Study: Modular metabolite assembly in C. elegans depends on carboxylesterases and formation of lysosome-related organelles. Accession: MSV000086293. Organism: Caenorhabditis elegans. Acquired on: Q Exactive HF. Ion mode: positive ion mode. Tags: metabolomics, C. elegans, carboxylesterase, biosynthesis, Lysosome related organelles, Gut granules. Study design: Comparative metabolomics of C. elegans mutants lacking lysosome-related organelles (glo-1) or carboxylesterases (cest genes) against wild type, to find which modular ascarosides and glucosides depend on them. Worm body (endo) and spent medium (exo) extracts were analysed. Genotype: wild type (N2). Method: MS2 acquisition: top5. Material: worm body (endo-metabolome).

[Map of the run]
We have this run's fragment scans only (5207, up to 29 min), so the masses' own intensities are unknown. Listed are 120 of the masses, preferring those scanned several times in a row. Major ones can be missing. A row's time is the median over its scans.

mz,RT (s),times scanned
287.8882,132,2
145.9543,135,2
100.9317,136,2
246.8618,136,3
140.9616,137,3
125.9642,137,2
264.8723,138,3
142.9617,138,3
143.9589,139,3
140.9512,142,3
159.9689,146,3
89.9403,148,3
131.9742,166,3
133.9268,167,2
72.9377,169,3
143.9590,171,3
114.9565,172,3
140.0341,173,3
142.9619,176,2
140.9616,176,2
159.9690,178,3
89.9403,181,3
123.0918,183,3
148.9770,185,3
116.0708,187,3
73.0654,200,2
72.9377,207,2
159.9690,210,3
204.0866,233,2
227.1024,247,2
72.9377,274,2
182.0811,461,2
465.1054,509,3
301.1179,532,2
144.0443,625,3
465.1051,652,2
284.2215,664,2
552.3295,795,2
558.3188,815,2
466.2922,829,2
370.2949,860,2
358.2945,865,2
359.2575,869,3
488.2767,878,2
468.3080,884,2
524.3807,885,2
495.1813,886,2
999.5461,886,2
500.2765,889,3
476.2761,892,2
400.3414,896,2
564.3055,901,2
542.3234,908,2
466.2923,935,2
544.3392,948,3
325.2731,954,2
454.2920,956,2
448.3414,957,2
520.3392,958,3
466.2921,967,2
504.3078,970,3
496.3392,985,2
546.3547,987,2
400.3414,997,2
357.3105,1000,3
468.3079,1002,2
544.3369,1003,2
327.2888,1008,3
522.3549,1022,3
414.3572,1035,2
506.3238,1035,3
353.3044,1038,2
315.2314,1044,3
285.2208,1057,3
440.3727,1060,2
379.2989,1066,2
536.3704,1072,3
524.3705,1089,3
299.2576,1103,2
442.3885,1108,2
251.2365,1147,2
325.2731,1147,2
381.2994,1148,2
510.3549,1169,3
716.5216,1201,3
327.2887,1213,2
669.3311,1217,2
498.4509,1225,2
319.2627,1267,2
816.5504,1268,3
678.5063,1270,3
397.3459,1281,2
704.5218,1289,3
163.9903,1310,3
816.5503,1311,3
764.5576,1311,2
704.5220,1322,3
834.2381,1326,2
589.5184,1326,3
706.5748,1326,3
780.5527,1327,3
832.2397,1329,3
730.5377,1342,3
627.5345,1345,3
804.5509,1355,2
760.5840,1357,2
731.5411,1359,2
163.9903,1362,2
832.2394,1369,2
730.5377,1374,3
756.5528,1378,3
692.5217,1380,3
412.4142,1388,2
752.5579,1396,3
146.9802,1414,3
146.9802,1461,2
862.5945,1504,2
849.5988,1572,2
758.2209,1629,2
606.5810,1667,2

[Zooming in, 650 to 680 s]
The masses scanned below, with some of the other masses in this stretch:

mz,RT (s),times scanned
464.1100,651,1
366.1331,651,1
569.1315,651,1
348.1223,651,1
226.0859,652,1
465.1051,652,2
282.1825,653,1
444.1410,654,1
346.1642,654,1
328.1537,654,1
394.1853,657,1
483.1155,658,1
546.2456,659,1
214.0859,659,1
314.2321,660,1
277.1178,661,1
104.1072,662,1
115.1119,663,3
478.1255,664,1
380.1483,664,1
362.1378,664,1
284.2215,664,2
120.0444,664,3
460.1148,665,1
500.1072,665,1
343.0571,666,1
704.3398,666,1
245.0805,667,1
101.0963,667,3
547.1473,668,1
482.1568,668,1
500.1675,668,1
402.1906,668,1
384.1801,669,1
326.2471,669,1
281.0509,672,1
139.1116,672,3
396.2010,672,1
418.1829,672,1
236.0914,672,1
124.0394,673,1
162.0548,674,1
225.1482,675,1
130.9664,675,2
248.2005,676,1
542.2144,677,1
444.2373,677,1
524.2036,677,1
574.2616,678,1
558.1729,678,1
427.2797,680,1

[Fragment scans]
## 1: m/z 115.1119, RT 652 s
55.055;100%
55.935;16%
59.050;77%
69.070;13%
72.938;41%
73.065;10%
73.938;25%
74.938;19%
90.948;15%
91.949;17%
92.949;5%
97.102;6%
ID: Likely formula C7H14O ([M+H]+, ion C7H15O+).
Chance of each structure for C7H14O [M+H]+:
  5-Methyl-2-hexanone, CC(=O)CCC(C)C, p=0.20
  Heptanal, CCCCCCC=O, p=0.09
  4-methyl-2-hexanone, CCC(C)CC(C)=O, p=0.06
  3-Heptanone, CCCCC(=O)CC, p=0.05
  5-Methylhexan-3-one, CCC(=O)CC(C)C, p=0.03
  not listed, p=0.57
Annotated peaks:
  m/z 55.055 C4H7+
  m/z 59.050 C3H7O+
  m/z 69.070 C5H9+
  m/z 73.065 C4H9O+
  m/z 97.102 C7H13+

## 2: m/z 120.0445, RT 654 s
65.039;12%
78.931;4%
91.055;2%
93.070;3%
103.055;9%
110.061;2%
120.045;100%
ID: Ion formula C7H6NO+; adduct and structure open.

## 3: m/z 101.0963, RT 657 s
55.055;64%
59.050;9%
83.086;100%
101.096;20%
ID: Likely formula C6H12O ([M+H]+, ion C6H13O+).
Annotated peaks:
  m/z 55.055 C4H7+
  m/z 59.050 C3H7O+
  m/z 83.086 C6H11+
  m/z 101.096 C6H13O+ precursor

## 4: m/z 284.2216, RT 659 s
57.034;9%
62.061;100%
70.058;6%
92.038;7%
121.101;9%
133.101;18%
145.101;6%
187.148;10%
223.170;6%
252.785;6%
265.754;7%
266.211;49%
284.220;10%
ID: Likely formula C16H29NO3 ([M+H]+, ion C16H30NO3+). Likely class: Organonitrogen compounds.
Annotated peaks:
  m/z 57.034 C3H5O+
  m/z 62.061 C2H8NO+
  m/z 121.101 C9H13+
  m/z 133.101 C10H13+
  m/z 145.101 C11H13+
  m/z 187.148 C14H19+
  m/z 223.170 C14H23O2+
  m/z 284.220 C16H30NO3+ precursor

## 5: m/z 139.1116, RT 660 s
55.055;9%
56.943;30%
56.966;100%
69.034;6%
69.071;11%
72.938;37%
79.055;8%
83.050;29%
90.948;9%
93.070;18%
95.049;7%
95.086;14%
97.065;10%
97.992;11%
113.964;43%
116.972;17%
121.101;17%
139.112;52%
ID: Ion formula C9H15O+; adduct and structure open. Some main peaks are unassigned, so the spectrum may be mixed.

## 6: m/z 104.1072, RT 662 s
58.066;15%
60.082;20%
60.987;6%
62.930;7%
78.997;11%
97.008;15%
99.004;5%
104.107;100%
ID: [M]+ of C5H14NO; probably Choline, C[N+](C)(C)CCO or a near isomer.

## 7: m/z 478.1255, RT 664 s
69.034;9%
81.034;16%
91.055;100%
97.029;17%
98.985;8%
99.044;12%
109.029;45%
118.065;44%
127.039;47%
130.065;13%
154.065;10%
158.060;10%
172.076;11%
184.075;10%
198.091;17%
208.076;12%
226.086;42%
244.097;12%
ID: Likely formula C22H24NO9P ([M+H]+, ion C22H25NO9P+). Likely class: Indoles and derivatives.
Chance of each structure for C22H24NO9P [M+H]+:
  O=C(Cc1ccccc1)OCC1OC(n2ccc3ccccc32)C(O)C(OP(=O)(O)O)C1O (in silico), p=0.15
  O=C(Cc1ccccc1)OC1C(OP(=O)(O)O)C(O)C(CO)OC1n1ccc2ccccc21, p=0.09
  not listed, p=0.76
Annotated peaks:
  m/z 69.034 C4H5O+
  m/z 81.034 C5H5O+
  m/z 91.055 C7H7+
  m/z 97.029 C5H5O2+
  m/z 98.985 H4O4P+
  m/z 99.044 C5H7O2+
  m/z 109.029 C6H5O2+
  m/z 118.065 C8H8N+
  m/z 127.039 C6H7O3+
  m/z 130.065 C9H8N+
  m/z 154.065 C11H8N+
  m/z 158.060 C10H8NO+
  m/z 172.076 C11H10NO+
  m/z 184.075 C12H10NO+
  m/z 198.091 C13H12NO+
  m/z 208.076 C14H10NO+
  m/z 226.086 C14H12NO2+
  m/z 244.097 C14H14NO3+

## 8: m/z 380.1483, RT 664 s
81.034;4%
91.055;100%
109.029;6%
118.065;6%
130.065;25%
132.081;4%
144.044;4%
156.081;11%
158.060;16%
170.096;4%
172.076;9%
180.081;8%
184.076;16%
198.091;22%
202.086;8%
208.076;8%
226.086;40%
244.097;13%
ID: Ion formula probably C22H22NO5+.
Annotated peaks:
  m/z 81.034 C5H5O+
  m/z 91.055 C7H7+
  m/z 109.029 C6H5O2+
  m/z 118.065 C8H8N+
  m/z 130.065 C9H8N+
  m/z 132.081 C9H10N+
  m/z 144.044 C9H6NO+
  m/z 156.081 C11H10N+
  m/z 158.060 C10H8NO+
  m/z 170.096 C12H12N+
  m/z 172.076 C11H10NO+
  m/z 180.081 C13H10N+
  m/z 184.076 C12H10NO+
  m/z 198.091 C13H12NO+
  m/z 202.086 C12H12NO2+
  m/z 208.076 C14H10NO+
  m/z 226.086 C14H12NO2+
  m/z 244.097 C14H14NO3+

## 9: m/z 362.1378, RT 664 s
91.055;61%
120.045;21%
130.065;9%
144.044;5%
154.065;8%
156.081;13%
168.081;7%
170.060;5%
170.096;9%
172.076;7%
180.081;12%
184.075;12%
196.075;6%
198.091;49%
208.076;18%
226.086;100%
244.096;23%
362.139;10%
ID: Ion formula probably C22H20NO4+.
Chance of each structure for C22H19NO4 [M+H]+:
  CC(=O)Oc1ccc(C(c2ccc(OC(C)=O)cc2)c2ccccn2)cc1, p=0.11
  not listed, p=0.89
Annotated peaks:
  m/z 91.055 C7H7+
  m/z 120.045 C7H6NO+
  m/z 130.065 C9H8N+
  m/z 144.044 C9H6NO+
  m/z 154.065 C11H8N+
  m/z 156.081 C11H10N+
  m/z 168.081 C12H10N+
  m/z 170.060 C11H8NO+
  m/z 170.096 C12H12N+
  m/z 172.076 C11H10NO+
  m/z 180.081 C13H10N+
  m/z 184.075 C12H10NO+
  m/z 198.091 C13H12NO+
  m/z 208.076 C14H10NO+
  m/z 226.086 C14H12NO2+
  m/z 362.139 C22H20NO4+ precursor

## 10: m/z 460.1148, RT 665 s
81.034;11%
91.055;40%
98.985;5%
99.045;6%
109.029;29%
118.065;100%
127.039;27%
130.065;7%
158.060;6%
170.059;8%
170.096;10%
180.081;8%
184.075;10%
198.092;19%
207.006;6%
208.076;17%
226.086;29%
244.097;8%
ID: Elutes with scan 7, and together they fit one molecule, C22H24NO9P, as [M+H]+ there and [M+H-H2O]+ here. That would make the ion C22H23NO8P+.
Annotated peaks:
  m/z 81.034 C5H5O+
  m/z 91.055 C7H7+
  m/z 98.985 H4O4P+
  m/z 99.045 C5H7O2+
  m/z 109.029 C6H5O2+
  m/z 118.065 C8H8N+
  m/z 127.039 C6H7O3+
  m/z 130.065 C9H8N+
  m/z 158.060 C10H8NO+
  m/z 170.096 C12H12N+
  m/z 180.081 C13H10N+
  m/z 198.092 C13H12NO+
  m/z 207.006 C6H8O6P+
  m/z 208.076 C14H10NO+
  m/z 226.086 C14H12NO2+
  m/z 244.097 C14H14NO3+

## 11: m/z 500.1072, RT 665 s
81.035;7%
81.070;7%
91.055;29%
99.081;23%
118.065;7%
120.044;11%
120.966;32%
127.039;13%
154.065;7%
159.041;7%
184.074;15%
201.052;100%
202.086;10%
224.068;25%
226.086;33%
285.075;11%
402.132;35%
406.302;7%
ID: Appears at about the same time as scan 7, and together they fit one molecule, C22H24NO9P, as [M+H]+ there and [M+Na]+ here. So this ion is probably C22H24NNaO9P+.
Annotated peaks:
  m/z 81.035 C5H5O+
  m/z 81.070 C6H9+
  m/z 91.055 C7H7+
  m/z 99.081 C6H11O+
  m/z 118.065 C8H8N+
  m/z 120.044 C7H6NO+
  m/z 127.039 C6H7O3+
  m/z 154.065 C11H8N+
  m/z 202.086 C12H12NO2+
  m/z 402.132 C22H21NNaO5+

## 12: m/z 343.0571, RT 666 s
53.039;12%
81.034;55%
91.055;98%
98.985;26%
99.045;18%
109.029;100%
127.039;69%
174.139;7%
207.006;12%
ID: Ion formula probably C14H16O8P+.
Annotated peaks:
  m/z 53.039 C4H5+
  m/z 81.034 C5H5O+
  m/z 91.055 C7H7+
  m/z 98.985 H4O4P+
  m/z 99.045 C5H7O2+
  m/z 109.029 C6H5O2+
  m/z 127.039 C6H7O3+
  m/z 207.006 C6H8O6P+

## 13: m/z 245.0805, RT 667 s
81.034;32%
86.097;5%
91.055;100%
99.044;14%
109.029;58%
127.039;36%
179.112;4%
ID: Likely formula C14H12O4 ([M+H]+, ion C14H13O4+).
Chance of each structure for C14H12O4 [M+H]+:
  (3,4-dihydroxyphenyl) 2-phenylacetate, O=C(Cc1ccccc1)Oc1ccc(O)c(O)c1, p=0.15
  (2,3-dihydroxyphenyl) 2-phenylacetate, O=C(Cc1ccccc1)Oc1cccc(O)c1O, p=0.08
  (2,4-dihydroxyphenyl) 2-phenylacetate, O=C(Cc1ccccc1)Oc1ccc(O)cc1O, p=0.05
  not listed, p=0.72
Annotated peaks:
  m/z 81.034 C5H5O+
  m/z 91.055 C7H7+
  m/z 99.044 C5H7O2+
  m/z 109.029 C6H5O2+
  m/z 127.039 C6H7O3+

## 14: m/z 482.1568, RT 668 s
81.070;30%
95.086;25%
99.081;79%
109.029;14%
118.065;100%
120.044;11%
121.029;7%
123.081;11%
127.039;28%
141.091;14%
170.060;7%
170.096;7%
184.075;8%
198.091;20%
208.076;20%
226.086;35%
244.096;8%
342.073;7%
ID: Fragments with one fitting formula: 127.039 C6H7O3+, 123.081 C8H11O+, 120.044 C7H6NO+, 118.065 C8H8N+, 109.029 C6H5O2+, 99.081 C6H11O+, 95.086 C7H11+, 81.070 C6H9+.

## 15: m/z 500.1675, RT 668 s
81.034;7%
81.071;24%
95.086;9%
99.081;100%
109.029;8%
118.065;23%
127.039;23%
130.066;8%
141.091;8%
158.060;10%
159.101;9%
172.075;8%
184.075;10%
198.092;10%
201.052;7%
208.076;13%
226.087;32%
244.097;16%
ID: Fragments with one fitting formula: 141.091 C8H13O2+, 130.066 C9H8N+, 127.039 C6H7O3+, 118.065 C8H8N+, 109.029 C6H5O2+, 99.081 C6H11O+, 95.086 C7H11+, 81.071 C6H9+, 81.034 C5H5O+. Ranked ion formulas (unconfirmed): C27H27NNaO7+ 0.35.

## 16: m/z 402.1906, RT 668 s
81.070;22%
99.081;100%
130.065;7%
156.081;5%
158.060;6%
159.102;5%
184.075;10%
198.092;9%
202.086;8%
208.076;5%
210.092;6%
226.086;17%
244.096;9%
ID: Ion formula probably C22H28NO6+.
Annotated peaks:
  m/z 81.070 C6H9+
  m/z 99.081 C6H11O+
  m/z 130.065 C9H8N+
  m/z 156.081 C11H10N+
  m/z 158.060 C10H8NO+
  m/z 159.102 C8H15O3+
  m/z 198.092 C13H12NO+
  m/z 208.076 C14H10NO+
  m/z 210.092 C14H12NO+

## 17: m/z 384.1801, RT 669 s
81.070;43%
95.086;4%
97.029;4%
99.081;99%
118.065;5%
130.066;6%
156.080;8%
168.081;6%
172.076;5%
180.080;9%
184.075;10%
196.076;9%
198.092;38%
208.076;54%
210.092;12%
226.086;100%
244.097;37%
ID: Likely formula C22H25NO5 ([M+H]+, ion C22H26NO5+).
Annotated peaks:
  m/z 81.070 C6H9+
  m/z 95.086 C7H11+
  m/z 97.029 C5H5O2+
  m/z 99.081 C6H11O+
  m/z 118.065 C8H8N+
  m/z 130.066 C9H8N+
  m/z 156.080 C11H10N+
  m/z 168.081 C12H10N+
  m/z 172.076 C11H10NO+
  m/z 196.076 C13H10NO+
  m/z 198.092 C13H12NO+
  m/z 208.076 C14H10NO+
  m/z 210.092 C14H12NO+
  m/z 226.086 C14H12NO2+
  m/z 244.097 C14H14NO3+

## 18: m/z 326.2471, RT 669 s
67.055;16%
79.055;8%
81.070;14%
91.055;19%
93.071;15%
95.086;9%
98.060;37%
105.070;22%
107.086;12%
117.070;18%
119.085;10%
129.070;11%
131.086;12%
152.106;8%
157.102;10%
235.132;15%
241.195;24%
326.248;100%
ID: Ion formula probably C22H32NO+.
Annotated peaks:
  m/z 67.055 C5H7+
  m/z 79.055 C6H7+
  m/z 81.070 C6H9+
  m/z 91.055 C7H7+
  m/z 93.071 C7H9+
  m/z 95.086 C7H11+
  m/z 98.060 C5H8NO+
  m/z 105.070 C8H9+
  m/z 107.086 C8H11+
  m/z 117.070 C9H9+
  m/z 119.085 C9H11+
  m/z 129.070 C10H9+
  m/z 131.086 C10H11+
  m/z 157.102 C12H13+
  m/z 326.248 C22H32NO+ precursor

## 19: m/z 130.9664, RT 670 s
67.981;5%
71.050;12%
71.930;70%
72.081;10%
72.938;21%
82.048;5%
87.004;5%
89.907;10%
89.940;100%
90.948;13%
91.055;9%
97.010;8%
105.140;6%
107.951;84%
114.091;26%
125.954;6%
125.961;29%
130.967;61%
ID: Likely inorganic or metal-containing ion.

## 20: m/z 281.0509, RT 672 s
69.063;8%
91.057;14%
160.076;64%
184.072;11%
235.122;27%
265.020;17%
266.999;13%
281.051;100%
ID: Likely siloxane background ion. A better scan would help confirm this.

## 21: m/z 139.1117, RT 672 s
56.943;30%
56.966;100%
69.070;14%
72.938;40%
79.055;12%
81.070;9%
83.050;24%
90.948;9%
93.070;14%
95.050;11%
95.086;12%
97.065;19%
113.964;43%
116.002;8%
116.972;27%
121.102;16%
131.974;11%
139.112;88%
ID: Ion formula C9H15O+; adduct and structure open.

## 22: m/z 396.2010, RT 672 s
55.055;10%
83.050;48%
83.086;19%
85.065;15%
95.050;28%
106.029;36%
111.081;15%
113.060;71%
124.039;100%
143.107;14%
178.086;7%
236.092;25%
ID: Ion formula probably C20H30NO7+.
Annotated peaks:
  m/z 55.055 C4H7+
  m/z 83.050 C5H7O+
  m/z 83.086 C6H11+
  m/z 85.065 C5H9O+
  m/z 95.050 C6H7O+
  m/z 111.081 C7H11O+
  m/z 113.060 C6H9O2+
  m/z 143.107 C8H15O2+
  m/z 178.086 C10H12NO2+
  m/z 236.092 C12H14NO4+

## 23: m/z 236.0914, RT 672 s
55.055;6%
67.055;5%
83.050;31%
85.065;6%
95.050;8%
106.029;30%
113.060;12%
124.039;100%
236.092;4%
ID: Ion formula C12H14NO4+; adduct and structure open.
Annotated peaks:
  m/z 55.055 C4H7+
  m/z 67.055 C5H7+
  m/z 83.050 C5H7O+
  m/z 85.065 C5H9O+
  m/z 95.050 C6H7O+
  m/z 106.029 C6H4NO+
  m/z 113.060 C6H9O2+
  m/z 124.039 C6H6NO2+
  m/z 236.092 C12H14NO4+ precursor

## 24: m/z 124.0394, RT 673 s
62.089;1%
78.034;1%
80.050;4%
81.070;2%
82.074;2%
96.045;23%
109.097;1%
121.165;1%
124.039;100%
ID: [M+H]+ of C6H5NO2; probably nicotinic acid, O=C(O)c1cccnc1 or a near isomer. Likely class: Pyridines and derivatives.
Chance of each structure for C6H5NO2 [M+H]+:
  nicotinic acid, O=C(O)c1cccnc1, p=0.36
  Isonicotinic acid, O=C(O)c1ccncc1, p=0.07
  1,4-dihydrofuro[3,4-b]pyrrol-6-one, O=C1OCc2cc[nH]c21, p=0.03
  not listed, p=0.54
Annotated peaks:
  m/z 78.034 C5H4N+
  m/z 80.050 C5H6N+
  m/z 96.045 C5H6NO+
  m/z 124.039 C6H6NO2+ precursor

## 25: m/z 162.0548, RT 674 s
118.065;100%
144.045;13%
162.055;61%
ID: [M+H]+ of C9H7NO2; probably Indole-3-carboxylic acid, O=C(O)c1c[nH]c2ccccc12 or a near isomer. Likely class: Indoles and derivatives.
Annotated peaks:
  m/z 118.065 C8H8N+
  m/z 144.045 C9H6NO+
  m/z 162.055 C9H8NO2+ precursor

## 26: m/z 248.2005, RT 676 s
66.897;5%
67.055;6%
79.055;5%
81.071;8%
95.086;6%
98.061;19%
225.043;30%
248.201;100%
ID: Ion formula probably C16H26NO+.
Annotated peaks:
  m/z 67.055 C5H7+
  m/z 79.055 C6H7+
  m/z 81.071 C6H9+
  m/z 95.086 C7H11+
  m/z 98.061 C5H8NO+
  m/z 248.201 C16H26NO+ precursor

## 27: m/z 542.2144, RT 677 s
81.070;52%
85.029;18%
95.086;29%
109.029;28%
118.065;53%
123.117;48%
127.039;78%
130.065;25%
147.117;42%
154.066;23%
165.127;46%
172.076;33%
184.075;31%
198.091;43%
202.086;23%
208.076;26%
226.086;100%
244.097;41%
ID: C25H29FN7O6+ fits the precursor's mass; [M+H]+ of C25H28FN7O6. Structure not assigned.
Annotated peaks:
  m/z 81.070 C6H9+
  m/z 85.029 C4H5O2+
  m/z 95.086 C7H11+
  m/z 109.029 C6H5O2+
  m/z 118.065 C8H8N+
  m/z 123.117 C9H15+
  m/z 127.039 C6H7O3+
  m/z 130.065 C9H8N+
  m/z 147.117 C11H15+
  m/z 154.066 C11H8N+
  m/z 172.076 C11H10NO+
  m/z 244.097 C7H11FN7O2+

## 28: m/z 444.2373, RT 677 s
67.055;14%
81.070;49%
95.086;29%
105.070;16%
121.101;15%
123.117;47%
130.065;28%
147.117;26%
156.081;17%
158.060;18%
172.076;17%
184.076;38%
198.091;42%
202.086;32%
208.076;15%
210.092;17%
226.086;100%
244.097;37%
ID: Fragments with one fitting formula: 156.081 C11H10N+, 130.065 C9H8N+, 123.117 C9H15+, 121.101 C9H13+, 105.070 C8H9+, 95.086 C7H11+, 81.070 C6H9+, 67.055 C5H7+.

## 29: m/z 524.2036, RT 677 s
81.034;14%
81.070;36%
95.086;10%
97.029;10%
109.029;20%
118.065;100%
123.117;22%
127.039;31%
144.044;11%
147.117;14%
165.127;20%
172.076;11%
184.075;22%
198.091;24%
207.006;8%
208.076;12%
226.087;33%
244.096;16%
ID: Appears at about the same time as scan 27, and the two masses fit one molecule, C25H28FN7O6, as [M+H]+ there and [M+H-H2O]+ here. From this scan alone: Fragments with one fitting formula: 147.117 C11H15+, 127.039 C6H7O3+, 123.117 C9H15+, 118.065 C8H8N+, 109.029 C6H5O2+, 97.029 C5H5O2+, 95.086 C7H11+, 81.070 C6H9+, 81.034 C5H5O+.

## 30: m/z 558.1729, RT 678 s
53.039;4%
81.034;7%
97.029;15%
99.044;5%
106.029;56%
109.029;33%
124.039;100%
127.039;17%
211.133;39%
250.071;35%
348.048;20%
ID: Fragments with one fitting formula: 127.039 C6H7O3+, 124.039 C6H6NO2+, 109.029 C6H5O2+, 99.044 C5H7O2+, 97.029 C5H5O2+, 81.034 C5H5O+.

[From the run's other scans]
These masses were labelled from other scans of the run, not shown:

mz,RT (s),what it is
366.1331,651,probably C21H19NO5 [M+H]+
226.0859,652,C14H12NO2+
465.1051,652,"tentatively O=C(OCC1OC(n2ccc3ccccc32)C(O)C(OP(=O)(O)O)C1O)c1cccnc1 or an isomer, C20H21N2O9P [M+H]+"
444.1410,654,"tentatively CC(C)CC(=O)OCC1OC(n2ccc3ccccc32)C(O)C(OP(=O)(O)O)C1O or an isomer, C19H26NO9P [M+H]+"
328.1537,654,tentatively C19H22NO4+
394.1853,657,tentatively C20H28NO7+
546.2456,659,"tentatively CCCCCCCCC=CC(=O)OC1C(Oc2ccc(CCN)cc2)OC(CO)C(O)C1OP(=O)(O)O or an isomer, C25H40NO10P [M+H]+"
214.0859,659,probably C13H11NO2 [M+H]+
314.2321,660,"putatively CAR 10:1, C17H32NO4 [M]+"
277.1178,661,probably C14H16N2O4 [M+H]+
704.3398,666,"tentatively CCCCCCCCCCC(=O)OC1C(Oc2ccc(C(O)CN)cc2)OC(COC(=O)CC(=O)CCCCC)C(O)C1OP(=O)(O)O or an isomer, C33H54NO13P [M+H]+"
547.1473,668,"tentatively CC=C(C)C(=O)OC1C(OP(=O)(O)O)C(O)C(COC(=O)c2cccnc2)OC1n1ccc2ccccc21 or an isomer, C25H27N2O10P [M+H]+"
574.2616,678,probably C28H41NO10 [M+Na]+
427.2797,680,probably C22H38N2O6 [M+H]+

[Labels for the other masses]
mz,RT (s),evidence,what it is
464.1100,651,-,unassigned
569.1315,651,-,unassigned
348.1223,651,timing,probably [M+H-H2O]+ of the molecule that gives 366.1331 (C21H19NO5)
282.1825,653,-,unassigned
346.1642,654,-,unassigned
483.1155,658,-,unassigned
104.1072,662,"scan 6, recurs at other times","likely Choline or an isomer, C5H14NO [M]+ (perhaps background, or a peak's tail)"
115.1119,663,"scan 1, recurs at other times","probably C7H14O [M+H]+ (perhaps background, or a peak's tail)"
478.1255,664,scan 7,probably C22H24NO9P [M+H]+
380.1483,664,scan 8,tentatively C22H22NO5+
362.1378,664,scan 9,tentatively C22H20NO4+
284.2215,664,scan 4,probably C16H29NO3 [M+H]+
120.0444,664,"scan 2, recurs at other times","probably C7H6NO+ (perhaps background, or a peak's tail)"
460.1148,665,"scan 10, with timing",probably [M+H-H2O]+ of the molecule that gives 478.1255 (C22H24NO9P)
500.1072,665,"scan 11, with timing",probably [M+Na]+ of the molecule that gives 478.1255 (C22H24NO9P)
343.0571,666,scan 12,tentatively C14H16O8P+
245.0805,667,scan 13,probably C14H12O4 [M+H]+
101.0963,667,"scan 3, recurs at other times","probably C6H12O [M+H]+ (perhaps background, or a peak's tail)"
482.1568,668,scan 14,unassigned
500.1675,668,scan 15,unassigned
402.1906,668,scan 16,tentatively C22H28NO6+
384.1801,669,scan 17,probably C22H25NO5 [M+H]+
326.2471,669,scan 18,tentatively C22H32NO+
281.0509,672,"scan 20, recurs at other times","probably a siloxane background ion (perhaps background, or a peak's tail)"
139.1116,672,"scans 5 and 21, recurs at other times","probably C9H15O+ (the spectrum may be mixed) (perhaps background, or a peak's tail)"
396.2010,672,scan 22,tentatively C20H30NO7+
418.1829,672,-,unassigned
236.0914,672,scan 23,C12H14NO4+
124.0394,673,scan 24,"likely nicotinic acid or an isomer, C6H5NO2 [M+H]+"
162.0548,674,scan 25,"likely Indole-3-carboxylic acid or an isomer, C9H7NO2 [M+H]+"
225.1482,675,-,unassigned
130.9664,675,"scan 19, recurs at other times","probably an inorganic or metal-containing ion (perhaps background, or a peak's tail)"
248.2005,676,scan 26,tentatively C16H26NO+
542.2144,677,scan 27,probably C25H28FN7O6 [M+H]+
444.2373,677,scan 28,unassigned
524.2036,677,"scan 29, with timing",probably [M+H-H2O]+ of the molecule that gives 542.2144 (C25H28FN7O6)
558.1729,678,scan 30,unassigned

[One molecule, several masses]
- At 651 s, 2 masses probably come from one molecule, C21H19NO5: 366.1331 [M+H]+ and 348.1223 [M+H-H2O]+.
- At 664 s, 3 masses probably come from one molecule, C22H24NO9P: 478.1255 [M+H]+, 500.1072 [M+Na]+ and 460.1148 [M+H-H2O]+.
- At 677 s, 2 masses probably come from one molecule, C25H28FN7O6: 542.2144 [M+H]+ and 524.2036 [M+H-H2O]+.